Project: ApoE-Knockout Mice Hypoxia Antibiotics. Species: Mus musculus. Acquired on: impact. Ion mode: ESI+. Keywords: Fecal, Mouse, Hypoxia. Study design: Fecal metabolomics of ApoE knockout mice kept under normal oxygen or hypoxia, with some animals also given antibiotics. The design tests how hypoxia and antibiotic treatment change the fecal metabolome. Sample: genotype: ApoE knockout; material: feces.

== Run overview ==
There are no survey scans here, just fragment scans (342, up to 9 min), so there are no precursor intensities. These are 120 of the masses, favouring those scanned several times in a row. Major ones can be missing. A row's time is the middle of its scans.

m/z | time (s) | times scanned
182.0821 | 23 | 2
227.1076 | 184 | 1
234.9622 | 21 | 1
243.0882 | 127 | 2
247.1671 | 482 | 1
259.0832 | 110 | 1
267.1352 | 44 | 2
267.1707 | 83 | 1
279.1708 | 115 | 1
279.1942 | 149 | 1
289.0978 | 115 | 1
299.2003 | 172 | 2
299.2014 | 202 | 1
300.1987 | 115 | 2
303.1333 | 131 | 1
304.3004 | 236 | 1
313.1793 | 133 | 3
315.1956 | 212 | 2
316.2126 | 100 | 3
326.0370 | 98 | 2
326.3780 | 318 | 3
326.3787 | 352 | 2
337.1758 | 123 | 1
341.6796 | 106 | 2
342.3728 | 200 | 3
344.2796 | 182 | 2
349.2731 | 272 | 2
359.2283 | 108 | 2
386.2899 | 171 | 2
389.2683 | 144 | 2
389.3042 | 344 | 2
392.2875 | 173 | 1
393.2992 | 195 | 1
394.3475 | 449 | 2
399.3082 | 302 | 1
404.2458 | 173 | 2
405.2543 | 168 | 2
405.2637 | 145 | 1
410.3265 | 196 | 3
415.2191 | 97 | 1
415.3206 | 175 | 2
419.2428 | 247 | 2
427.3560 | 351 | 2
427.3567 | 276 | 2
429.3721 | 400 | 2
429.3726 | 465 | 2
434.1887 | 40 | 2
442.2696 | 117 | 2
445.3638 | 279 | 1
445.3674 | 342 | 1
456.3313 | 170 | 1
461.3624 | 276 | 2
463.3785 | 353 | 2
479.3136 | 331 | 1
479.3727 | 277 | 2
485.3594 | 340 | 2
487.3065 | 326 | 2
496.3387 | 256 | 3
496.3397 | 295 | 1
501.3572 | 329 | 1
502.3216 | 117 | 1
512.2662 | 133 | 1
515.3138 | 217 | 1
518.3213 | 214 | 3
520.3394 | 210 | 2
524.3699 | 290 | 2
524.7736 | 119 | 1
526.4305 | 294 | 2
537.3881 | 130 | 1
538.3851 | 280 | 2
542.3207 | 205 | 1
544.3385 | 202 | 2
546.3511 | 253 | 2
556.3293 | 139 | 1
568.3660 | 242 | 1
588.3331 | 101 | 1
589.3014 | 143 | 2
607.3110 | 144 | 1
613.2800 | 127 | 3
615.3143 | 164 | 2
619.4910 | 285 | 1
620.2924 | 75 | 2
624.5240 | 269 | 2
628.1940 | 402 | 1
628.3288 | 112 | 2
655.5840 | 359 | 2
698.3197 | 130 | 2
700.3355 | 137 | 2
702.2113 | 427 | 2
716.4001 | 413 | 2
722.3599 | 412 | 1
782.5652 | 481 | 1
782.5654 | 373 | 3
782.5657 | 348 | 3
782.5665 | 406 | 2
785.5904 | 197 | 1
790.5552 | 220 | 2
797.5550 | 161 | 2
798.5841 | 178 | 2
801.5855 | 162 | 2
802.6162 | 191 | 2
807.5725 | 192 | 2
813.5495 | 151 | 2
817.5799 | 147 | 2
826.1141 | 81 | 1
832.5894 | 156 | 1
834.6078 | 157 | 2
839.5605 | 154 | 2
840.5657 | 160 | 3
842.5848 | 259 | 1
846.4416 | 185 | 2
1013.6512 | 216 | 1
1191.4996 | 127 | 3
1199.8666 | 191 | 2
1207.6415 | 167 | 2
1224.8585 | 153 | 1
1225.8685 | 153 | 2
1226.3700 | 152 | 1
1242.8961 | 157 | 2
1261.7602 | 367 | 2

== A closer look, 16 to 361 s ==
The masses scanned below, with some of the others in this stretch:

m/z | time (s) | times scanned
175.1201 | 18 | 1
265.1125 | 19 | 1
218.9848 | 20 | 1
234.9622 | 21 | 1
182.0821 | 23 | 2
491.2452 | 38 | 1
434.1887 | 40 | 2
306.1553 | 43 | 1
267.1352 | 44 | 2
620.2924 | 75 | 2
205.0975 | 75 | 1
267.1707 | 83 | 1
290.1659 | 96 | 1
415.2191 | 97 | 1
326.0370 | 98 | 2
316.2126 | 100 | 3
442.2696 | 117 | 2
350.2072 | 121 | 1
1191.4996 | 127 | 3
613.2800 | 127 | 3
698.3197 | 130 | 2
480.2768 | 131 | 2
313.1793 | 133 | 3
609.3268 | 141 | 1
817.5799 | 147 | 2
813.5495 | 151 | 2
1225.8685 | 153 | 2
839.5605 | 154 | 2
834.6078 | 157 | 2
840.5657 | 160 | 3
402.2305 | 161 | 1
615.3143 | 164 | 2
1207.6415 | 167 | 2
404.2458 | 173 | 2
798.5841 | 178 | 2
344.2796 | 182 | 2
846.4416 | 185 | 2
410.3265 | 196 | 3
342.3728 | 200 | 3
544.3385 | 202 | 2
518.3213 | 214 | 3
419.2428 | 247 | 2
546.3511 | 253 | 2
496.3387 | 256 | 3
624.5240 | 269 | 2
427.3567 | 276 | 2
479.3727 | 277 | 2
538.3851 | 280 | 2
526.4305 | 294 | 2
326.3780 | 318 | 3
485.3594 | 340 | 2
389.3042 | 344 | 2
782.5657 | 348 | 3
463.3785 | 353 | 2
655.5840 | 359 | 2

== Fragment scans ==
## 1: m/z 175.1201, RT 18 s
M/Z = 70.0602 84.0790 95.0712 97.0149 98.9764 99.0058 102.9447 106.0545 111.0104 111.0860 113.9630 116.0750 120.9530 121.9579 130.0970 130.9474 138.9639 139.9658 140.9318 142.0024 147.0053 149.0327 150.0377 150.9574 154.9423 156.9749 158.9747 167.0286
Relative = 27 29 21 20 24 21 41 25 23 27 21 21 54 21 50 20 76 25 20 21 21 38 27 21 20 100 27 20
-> By mass alone: 130.0970 C5H12N3O+.

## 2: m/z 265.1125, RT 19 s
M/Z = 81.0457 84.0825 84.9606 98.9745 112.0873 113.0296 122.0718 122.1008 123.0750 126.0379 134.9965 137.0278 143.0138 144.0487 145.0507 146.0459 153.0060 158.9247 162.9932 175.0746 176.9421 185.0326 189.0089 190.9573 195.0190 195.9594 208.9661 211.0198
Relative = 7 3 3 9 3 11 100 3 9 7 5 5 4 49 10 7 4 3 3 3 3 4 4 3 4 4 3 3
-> Best ion formula, uncertain: C12H17N4OS+. Confidence 0.84. Likely class: Diazines.
Peak formulas, by exact mass:
- 81.0457: C4H5N2+
- 122.0718: C6H8N3+
- 126.0379: C6H8NS+
- 144.0487: C6H10NOS+

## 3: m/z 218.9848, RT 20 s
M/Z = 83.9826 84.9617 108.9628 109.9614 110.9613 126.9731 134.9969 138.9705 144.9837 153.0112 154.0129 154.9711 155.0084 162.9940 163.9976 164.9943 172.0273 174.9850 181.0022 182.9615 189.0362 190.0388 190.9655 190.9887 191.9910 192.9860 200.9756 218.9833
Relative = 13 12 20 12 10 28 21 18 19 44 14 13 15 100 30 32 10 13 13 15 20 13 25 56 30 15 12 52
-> Precursor loses H2O to 200.9756.

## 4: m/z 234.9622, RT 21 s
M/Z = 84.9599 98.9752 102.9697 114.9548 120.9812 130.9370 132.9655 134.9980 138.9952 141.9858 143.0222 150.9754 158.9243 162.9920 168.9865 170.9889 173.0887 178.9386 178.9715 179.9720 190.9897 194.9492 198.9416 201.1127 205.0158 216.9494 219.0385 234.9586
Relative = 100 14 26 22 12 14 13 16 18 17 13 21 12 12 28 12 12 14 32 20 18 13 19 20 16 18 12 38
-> Reads as inorganic or metal-containing ion. Confidence 0.65.

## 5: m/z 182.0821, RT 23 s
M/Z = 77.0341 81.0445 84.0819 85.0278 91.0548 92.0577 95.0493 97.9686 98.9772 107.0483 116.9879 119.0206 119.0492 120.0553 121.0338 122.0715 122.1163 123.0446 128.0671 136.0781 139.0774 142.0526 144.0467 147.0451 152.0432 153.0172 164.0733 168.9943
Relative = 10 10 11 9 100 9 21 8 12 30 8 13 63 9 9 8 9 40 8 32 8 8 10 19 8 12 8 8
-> Precursor loses H2O + NH3 to 147.0451, CH2O2 to 136.0781. By mass alone: 123.0446 C7H7O2+, 95.0493 C6H7O+, 91.0548 C7H7+, 85.0278 C4H5O2+.

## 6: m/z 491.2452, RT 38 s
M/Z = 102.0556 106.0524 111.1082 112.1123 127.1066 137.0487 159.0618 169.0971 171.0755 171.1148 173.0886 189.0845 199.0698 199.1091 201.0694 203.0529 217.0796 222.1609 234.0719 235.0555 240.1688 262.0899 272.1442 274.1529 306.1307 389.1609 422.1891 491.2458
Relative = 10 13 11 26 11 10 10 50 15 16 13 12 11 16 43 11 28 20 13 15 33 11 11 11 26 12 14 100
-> By mass alone: 112.1123 C7H14N+, 102.0556 C4H8NO2+.

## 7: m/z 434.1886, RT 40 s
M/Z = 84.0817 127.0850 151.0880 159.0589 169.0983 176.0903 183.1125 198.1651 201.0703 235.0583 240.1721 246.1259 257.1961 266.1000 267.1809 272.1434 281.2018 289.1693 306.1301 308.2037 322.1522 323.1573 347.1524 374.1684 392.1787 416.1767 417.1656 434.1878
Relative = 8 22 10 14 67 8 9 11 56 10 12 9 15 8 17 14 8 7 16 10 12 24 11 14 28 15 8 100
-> C17H32N5O4S2+; most likely C17H31N5O4S2 as [M+H]+. No structure assigned. This scan alone may not settle the call. Confidence 0.79.
Peak formulas, by exact mass:
- 84.0817: C5H10N+
- 159.0589: C6H11N2OS+
- 169.0983: C8H13N2O2+
- 183.1125: C9H15N2O2+
- 240.1721: C12H22N3O2+
- 266.1000: C9H20N3O2S2+
- 267.1809: C13H23N4O2+
- 272.1434: C12H22N3O2S+
- 281.2018: C11H29N4O2S+
- 289.1693: C12H25N4O2S+
- 306.1301: C12H24N3O2S2+
- 322.1522: C14H28NO3S2+
- 323.1573: C12H27N4O2S2+
- 374.1684: C15H28N5O2S2+ loss of C2H4O2
- 392.1787: C15H30N5O3S2+ loss of C2H2O
- 417.1656: C17H29N4O4S2+ loss of NH3
- 434.1878: C17H32N5O4S2+ precursor

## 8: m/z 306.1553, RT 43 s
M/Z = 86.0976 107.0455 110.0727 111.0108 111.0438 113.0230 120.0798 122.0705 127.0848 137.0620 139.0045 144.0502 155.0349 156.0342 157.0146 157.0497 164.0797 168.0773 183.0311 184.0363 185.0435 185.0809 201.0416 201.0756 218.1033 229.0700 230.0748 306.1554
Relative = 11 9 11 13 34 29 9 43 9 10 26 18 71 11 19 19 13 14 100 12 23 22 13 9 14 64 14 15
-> Best ion formula, uncertain: C13H24NO7+.

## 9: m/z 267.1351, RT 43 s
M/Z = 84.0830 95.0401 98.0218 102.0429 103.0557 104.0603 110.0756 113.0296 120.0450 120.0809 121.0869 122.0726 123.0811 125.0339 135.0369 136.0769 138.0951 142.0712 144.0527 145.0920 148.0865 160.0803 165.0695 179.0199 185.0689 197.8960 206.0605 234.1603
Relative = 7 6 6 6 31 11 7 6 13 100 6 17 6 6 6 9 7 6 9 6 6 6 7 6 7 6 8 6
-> C13H19N2O4+; most likely C13H18N2O4 as [M+H]+. No structure assigned. Confidence 0.80. Likely class: Carboxylic acids and derivatives. This scan alone may not settle the call.
Peak formulas, by exact mass:
- 120.0450: C7H6NO+
- 120.0809: C8H10N+
- 122.0726: C8H10O+•
- 123.0811: C8H11O+
- 125.0339: C5H5N2O2+
- 136.0769: C8H10NO+

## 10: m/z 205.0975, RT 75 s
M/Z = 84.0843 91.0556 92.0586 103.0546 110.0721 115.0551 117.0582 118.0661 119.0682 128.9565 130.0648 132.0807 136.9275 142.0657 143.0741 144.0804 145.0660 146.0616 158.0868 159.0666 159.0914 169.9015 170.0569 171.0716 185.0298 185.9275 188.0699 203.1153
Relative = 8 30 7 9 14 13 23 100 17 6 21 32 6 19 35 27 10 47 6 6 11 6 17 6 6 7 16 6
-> Tentatively Tryptophan, NC(Cc1c[nH]c2ccccc12)C(=O)O (C11H12N2O2, [M+H]+). Confidence 0.69. Likely class: Indoles and derivatives.
Ranked candidates for C11H12N2O2 [M+H]+:
- Tryptophan, NC(Cc1c[nH]c2ccccc12)C(=O)O, p=69%
- not listed, p=31%
Peak formulas, by exact mass:
- 103.0546: C8H7+
- 115.0551: C9H7+ loss of C2H6N2O2
- 117.0582: C8H7N+•
- 118.0661: C8H8N+ loss of C3H5NO2
- 130.0648: C9H8N+ loss of C2H5NO2
- 132.0807: C9H10N+ loss of C2H3NO2
- 142.0657: C10H8N+ loss of CH5NO2
- 143.0741: C10H9N+•
- 144.0804: C10H10N+ loss of CH3NO2
- 145.0660: C10H9O+ loss of CH4N2O
- 159.0914: C10H11N2+ loss of CH2O2

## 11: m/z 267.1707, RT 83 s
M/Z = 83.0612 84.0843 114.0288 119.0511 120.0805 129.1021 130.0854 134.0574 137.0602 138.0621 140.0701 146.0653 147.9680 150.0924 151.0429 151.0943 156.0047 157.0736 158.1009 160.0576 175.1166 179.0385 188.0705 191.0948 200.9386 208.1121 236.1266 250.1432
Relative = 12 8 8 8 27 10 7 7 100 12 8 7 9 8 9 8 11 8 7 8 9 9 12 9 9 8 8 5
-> C14H23N2O3+; most likely C14H22N2O3 as [M+H]+. No structure assigned. Confidence 0.75.
Peak formulas, by exact mass:
- 83.0612: C4H7N2+
- 120.0805: C8H10N+
- 129.1021: C6H13N2O+
- 137.0602: C8H9O2+
- 140.0701: C7H10NO2+
- 150.0924: C9H12NO+
- 250.1432: C14H20NO3+ loss of NH3

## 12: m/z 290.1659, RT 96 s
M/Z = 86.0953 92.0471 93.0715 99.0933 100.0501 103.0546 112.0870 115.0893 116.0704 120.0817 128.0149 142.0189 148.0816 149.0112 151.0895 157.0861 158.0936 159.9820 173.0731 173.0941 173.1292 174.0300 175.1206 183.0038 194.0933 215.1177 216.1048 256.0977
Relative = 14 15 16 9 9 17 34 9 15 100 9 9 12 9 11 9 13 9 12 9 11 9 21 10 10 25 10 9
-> By mass alone: 120.0817 C8H10N+, 112.0870 C5H10N3+, 103.0546 C8H7+, 100.0501 C3H6N3O+.

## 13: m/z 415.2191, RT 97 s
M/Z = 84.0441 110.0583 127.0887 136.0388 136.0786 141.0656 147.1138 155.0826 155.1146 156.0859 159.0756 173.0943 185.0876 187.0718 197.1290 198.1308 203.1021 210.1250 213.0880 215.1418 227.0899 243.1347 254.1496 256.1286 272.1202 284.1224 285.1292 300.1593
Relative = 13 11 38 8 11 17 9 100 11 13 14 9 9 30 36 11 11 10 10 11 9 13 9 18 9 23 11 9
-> Best ion formula, uncertain: C18H31N4O7+. This scan alone may not settle the call. Confidence 0.71.
Peak formulas, by exact mass:
- 84.0441: C4H6NO+
- 110.0583: C4H6N4+•
- 136.0388: C7H6NO2+
- 141.0656: C6H9N2O2+
- 147.1138: C6H15N2O2+
- 155.0826: C7H11N2O2+
- 187.0718: C7H11N2O4+
- 197.1290: C10H17N2O2+
- 203.1021: C8H15N2O4+
- 210.1250: C10H16N3O2+
- 213.0880: C9H13N2O4+
- 215.1418: C13H17N3+•
- 243.1347: C11H19N2O4+
- 254.1496: C12H20N3O3+
- 256.1286: C11H18N3O4+

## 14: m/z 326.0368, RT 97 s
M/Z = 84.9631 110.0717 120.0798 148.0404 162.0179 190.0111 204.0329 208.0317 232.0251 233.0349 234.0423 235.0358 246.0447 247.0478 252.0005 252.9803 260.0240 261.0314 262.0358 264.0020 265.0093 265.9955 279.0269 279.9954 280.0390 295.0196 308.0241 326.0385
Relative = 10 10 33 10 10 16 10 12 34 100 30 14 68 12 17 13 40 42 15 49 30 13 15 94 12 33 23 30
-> Ion formula C11H12N5O3S2+; adduct and structure open. Confidence 0.94.
Peak formulas, by exact mass:
- 110.0717: C5H8N3+
- 148.0404: C8H6NO2+
- 190.0111: C5H8N3OS2+
- 246.0447: C10H8N5OS+ loss of CH4O2S
- 252.0005: C8H6N5OS2+ loss of C3H6O2
- 260.0240: C10H6N5O2S+
- 261.0314: C10H7N5O2S+•
- 264.0020: C9H6N5OS2+ loss of C2H6O2
- 279.9954: C9H6N5O2S2+ loss of C2H6O
- 295.0196: C10H9N5O2S2+•
- 326.0385: C11H12N5O3S2+ precursor

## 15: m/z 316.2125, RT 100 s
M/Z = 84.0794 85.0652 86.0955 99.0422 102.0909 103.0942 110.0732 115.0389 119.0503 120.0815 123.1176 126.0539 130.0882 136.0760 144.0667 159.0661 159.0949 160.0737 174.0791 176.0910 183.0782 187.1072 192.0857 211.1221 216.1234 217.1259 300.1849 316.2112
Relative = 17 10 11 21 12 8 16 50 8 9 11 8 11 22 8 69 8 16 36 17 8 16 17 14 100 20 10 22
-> Best ion formula, uncertain: C16H30NO5+. Confidence 0.61.
Ranked candidates for C16H29NO5 [M+H]+:
- COC(=O)CCC(=O)OCCN1C(C)(C)CC(O)CC1(C)C, p=41%
- not listed, p=59%
Peak formulas, by exact mass:
- 85.0652: C5H9O+
- 102.0909: C5H12NO+
- 115.0389: C5H7O3+
- 119.0503: C8H7O+
- 120.0815: C8H10N+
- 123.1176: C9H15+
- 136.0760: C8H10NO+
- 144.0667: C6H10NO3+
- 159.0661: C7H11O4+
- 216.1234: C10H18NO4+
- 316.2112: C16H30NO5+ precursor

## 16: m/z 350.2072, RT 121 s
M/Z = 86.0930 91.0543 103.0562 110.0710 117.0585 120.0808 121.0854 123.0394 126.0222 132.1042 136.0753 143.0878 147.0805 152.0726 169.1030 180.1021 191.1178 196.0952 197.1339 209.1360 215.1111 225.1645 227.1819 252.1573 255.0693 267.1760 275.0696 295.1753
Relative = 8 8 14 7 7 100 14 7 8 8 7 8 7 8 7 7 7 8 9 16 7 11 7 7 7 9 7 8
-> C18H28N3O4+; most likely C18H27N3O4 as [M+H]+. No structure assigned. Confidence 0.91.
Ranked candidates for C18H27N3O4 [M+H]+:
- Phe-Ala-Ile, CCC(C)C(NC(=O)C(C)NC(=O)C(N)Cc1ccccc1)C(=O)O, p=40%
- Ala-Phe-Leu, CC(C)CC(NC(=O)C(Cc1ccccc1)NC(=O)C(C)N)C(=O)O, p=6%
- Phe-Ile-Ala, CCC(C)C(NC(=O)C(N)Cc1ccccc1)C(=O)NC(C)C(=O)O, p=6%
- Ala-Phe-Ile, CCC(C)C(NC(=O)C(Cc1ccccc1)NC(=O)C(C)N)C(=O)O, p=4%
- Phe-Leu-Ala, CC(C)CC(NC(=O)C(N)Cc1ccccc1)C(=O)NC(C)C(=O)O, p=3%
- not listed, p=41%
Peak formulas, by exact mass:
- 91.0543: C7H7+
- 110.0710: C5H8N3+
- 120.0808: C8H10N+
- 123.0394: C2H7N2O4+
- 136.0753: C8H10NO+
- 147.0805: C10H11O+
- 180.1021: C10H14NO2+
- 191.1178: C11H15N2O+
- 197.1339: C15H17+
- 225.1645: C17H21+

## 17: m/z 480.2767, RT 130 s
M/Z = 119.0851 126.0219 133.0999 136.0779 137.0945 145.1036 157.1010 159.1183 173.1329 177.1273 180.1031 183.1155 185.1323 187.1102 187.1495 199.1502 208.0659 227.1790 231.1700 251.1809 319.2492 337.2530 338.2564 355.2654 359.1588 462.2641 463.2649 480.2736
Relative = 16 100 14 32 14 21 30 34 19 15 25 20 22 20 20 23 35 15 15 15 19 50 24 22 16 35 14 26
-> Ion formula C26H42NO5S+; adduct and structure open. Confidence 0.98. Likely class: Steroids and steroid derivatives.
Peak formulas, by exact mass:
- 119.0851: C9H11+
- 126.0219: C2H8NO3S+
- 157.1010: C12H13+
- 173.1329: C13H17+
- 177.1273: C12H17O+
- 180.1031: C10H14NO2+
- 185.1323: C14H17+
- 187.1495: C14H19+
- 227.1790: C17H23+
- 251.1809: C19H23+
- 319.2492: C17H35O5+
- 337.2530: C24H33O+
- 355.2654: C24H35O2+
- 480.2736: C26H42NO5S+ precursor

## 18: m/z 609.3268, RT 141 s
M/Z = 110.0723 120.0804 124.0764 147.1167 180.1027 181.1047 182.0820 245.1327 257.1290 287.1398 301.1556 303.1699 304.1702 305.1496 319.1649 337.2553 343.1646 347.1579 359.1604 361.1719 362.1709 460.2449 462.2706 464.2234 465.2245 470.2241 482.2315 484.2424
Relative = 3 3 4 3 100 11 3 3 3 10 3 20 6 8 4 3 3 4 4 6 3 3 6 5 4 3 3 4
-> C33H45N4O7+; most likely C33H44N4O7 as [M+H]+. No structure assigned. Confidence 0.91. Likely class: Tetrapyrroles and derivatives.
Ranked candidates for C33H44N4O7 [M+H]+:
- CCC1=C(C)C(Cc2[nH]c(Cc3[nH]c(CC4NC(=O)C(C)=C4CCO)c(C)c3CCC(=O)O)c(CCC(=O)O)c2C)NC1=O, p=15%
- not listed, p=85%
Peak formulas, by exact mass:
- 124.0764: C7H10NO+
- 180.1027: C10H14NO2+
- 287.1398: C16H19N2O3+
- 303.1699: C17H23N2O3+
- 304.1702: C21H22NO+
- 305.1496: C16H21N2O4+
- 347.1579: C13H23N4O7+
- 361.1719: C14H25N4O7+
- 464.2234: C31H30NO3+

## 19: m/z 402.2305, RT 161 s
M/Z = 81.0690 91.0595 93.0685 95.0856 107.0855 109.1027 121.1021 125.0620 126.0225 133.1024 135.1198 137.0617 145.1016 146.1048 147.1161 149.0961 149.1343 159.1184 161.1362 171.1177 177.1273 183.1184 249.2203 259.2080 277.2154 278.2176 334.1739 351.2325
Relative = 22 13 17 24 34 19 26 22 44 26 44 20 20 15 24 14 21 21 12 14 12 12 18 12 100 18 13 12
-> Ion formula C20H36NO5S+; adduct and structure open. Confidence 0.98.
Peak formulas, by exact mass:
- 95.0856: C7H11+
- 107.0855: C8H11+
- 121.1021: C9H13+
- 126.0225: C2H8NO3S+
- 133.1024: C10H13+
- 145.1016: C11H13+
- 149.0961: C10H13O+
- 161.1362: C9H21S+
- 171.1177: C13H15+
- 177.1273: C12H17O+
- 277.2154: C18H29O2+

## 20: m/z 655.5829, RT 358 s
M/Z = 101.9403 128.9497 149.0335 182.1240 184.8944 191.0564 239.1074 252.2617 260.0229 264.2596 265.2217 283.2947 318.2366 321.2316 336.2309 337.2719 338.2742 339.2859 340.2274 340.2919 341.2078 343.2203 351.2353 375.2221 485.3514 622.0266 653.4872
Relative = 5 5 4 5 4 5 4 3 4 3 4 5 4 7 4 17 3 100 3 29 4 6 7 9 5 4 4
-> Ion formula C38H80NaO6+; adduct and structure open. Confidence 0.91.
Peak formulas, by exact mass:
- 339.2859: C19H40NaO3+

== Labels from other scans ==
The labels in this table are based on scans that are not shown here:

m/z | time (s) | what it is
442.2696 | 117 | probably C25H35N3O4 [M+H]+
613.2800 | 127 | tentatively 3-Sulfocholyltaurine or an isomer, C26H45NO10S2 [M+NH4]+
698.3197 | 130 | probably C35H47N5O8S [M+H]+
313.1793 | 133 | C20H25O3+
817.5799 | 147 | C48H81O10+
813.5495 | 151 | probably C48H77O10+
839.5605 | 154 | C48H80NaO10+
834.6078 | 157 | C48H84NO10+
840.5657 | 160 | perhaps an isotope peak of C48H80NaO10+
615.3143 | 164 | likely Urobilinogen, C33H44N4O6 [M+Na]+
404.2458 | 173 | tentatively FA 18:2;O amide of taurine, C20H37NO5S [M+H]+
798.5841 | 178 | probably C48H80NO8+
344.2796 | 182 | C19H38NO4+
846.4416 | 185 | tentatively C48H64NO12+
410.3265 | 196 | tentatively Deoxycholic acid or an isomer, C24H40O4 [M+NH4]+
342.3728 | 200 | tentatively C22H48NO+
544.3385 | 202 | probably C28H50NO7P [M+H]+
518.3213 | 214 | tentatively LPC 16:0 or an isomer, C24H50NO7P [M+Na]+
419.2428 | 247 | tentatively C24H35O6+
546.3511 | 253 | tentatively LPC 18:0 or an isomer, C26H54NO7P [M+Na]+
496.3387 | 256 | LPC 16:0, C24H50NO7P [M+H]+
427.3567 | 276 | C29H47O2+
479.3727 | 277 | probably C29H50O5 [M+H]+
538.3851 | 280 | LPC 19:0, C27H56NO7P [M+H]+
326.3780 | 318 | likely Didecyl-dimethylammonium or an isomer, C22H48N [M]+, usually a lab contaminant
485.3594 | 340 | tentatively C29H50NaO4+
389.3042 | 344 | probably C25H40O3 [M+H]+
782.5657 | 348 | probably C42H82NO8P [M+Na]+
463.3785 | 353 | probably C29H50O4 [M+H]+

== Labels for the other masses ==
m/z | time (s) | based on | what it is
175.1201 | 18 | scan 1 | not assigned
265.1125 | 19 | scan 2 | tentatively C12H17N4OS+
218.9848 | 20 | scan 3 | not assigned
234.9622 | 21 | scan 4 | probably an inorganic or metal-containing ion
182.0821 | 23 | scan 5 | not assigned
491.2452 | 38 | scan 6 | not assigned
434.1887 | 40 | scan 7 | probably C17H31N5O4S2 [M+H]+
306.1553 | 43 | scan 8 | tentatively C13H24NO7+
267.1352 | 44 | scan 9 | probably C13H18N2O4 [M+H]+
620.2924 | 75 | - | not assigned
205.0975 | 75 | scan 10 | tentatively Tryptophan, C11H12N2O2 [M+H]+
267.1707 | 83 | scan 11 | probably C14H22N2O3 [M+H]+
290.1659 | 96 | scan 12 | not assigned
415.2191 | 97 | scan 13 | tentatively C18H31N4O7+
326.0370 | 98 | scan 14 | C11H12N5O3S2+
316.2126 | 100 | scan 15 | tentatively C16H30NO5+
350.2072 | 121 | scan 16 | probably C18H27N3O4 [M+H]+
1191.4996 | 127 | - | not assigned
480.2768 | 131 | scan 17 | C26H42NO5S+
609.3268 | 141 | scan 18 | probably C33H44N4O7 [M+H]+
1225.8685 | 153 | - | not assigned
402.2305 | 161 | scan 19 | C20H36NO5S+
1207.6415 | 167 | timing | probably [2M+Na]+ of the molecule that gives 615.3143 (likely Urobilinogen)
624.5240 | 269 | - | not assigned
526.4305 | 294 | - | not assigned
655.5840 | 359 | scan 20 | C38H80NaO6+

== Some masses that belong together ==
- At 164 s, 2 masses probably come from one molecule, likely Urobilinogen (C33H44N4O6): 615.3143 [M+Na]+ and 1207.6415 [2M+Na]+.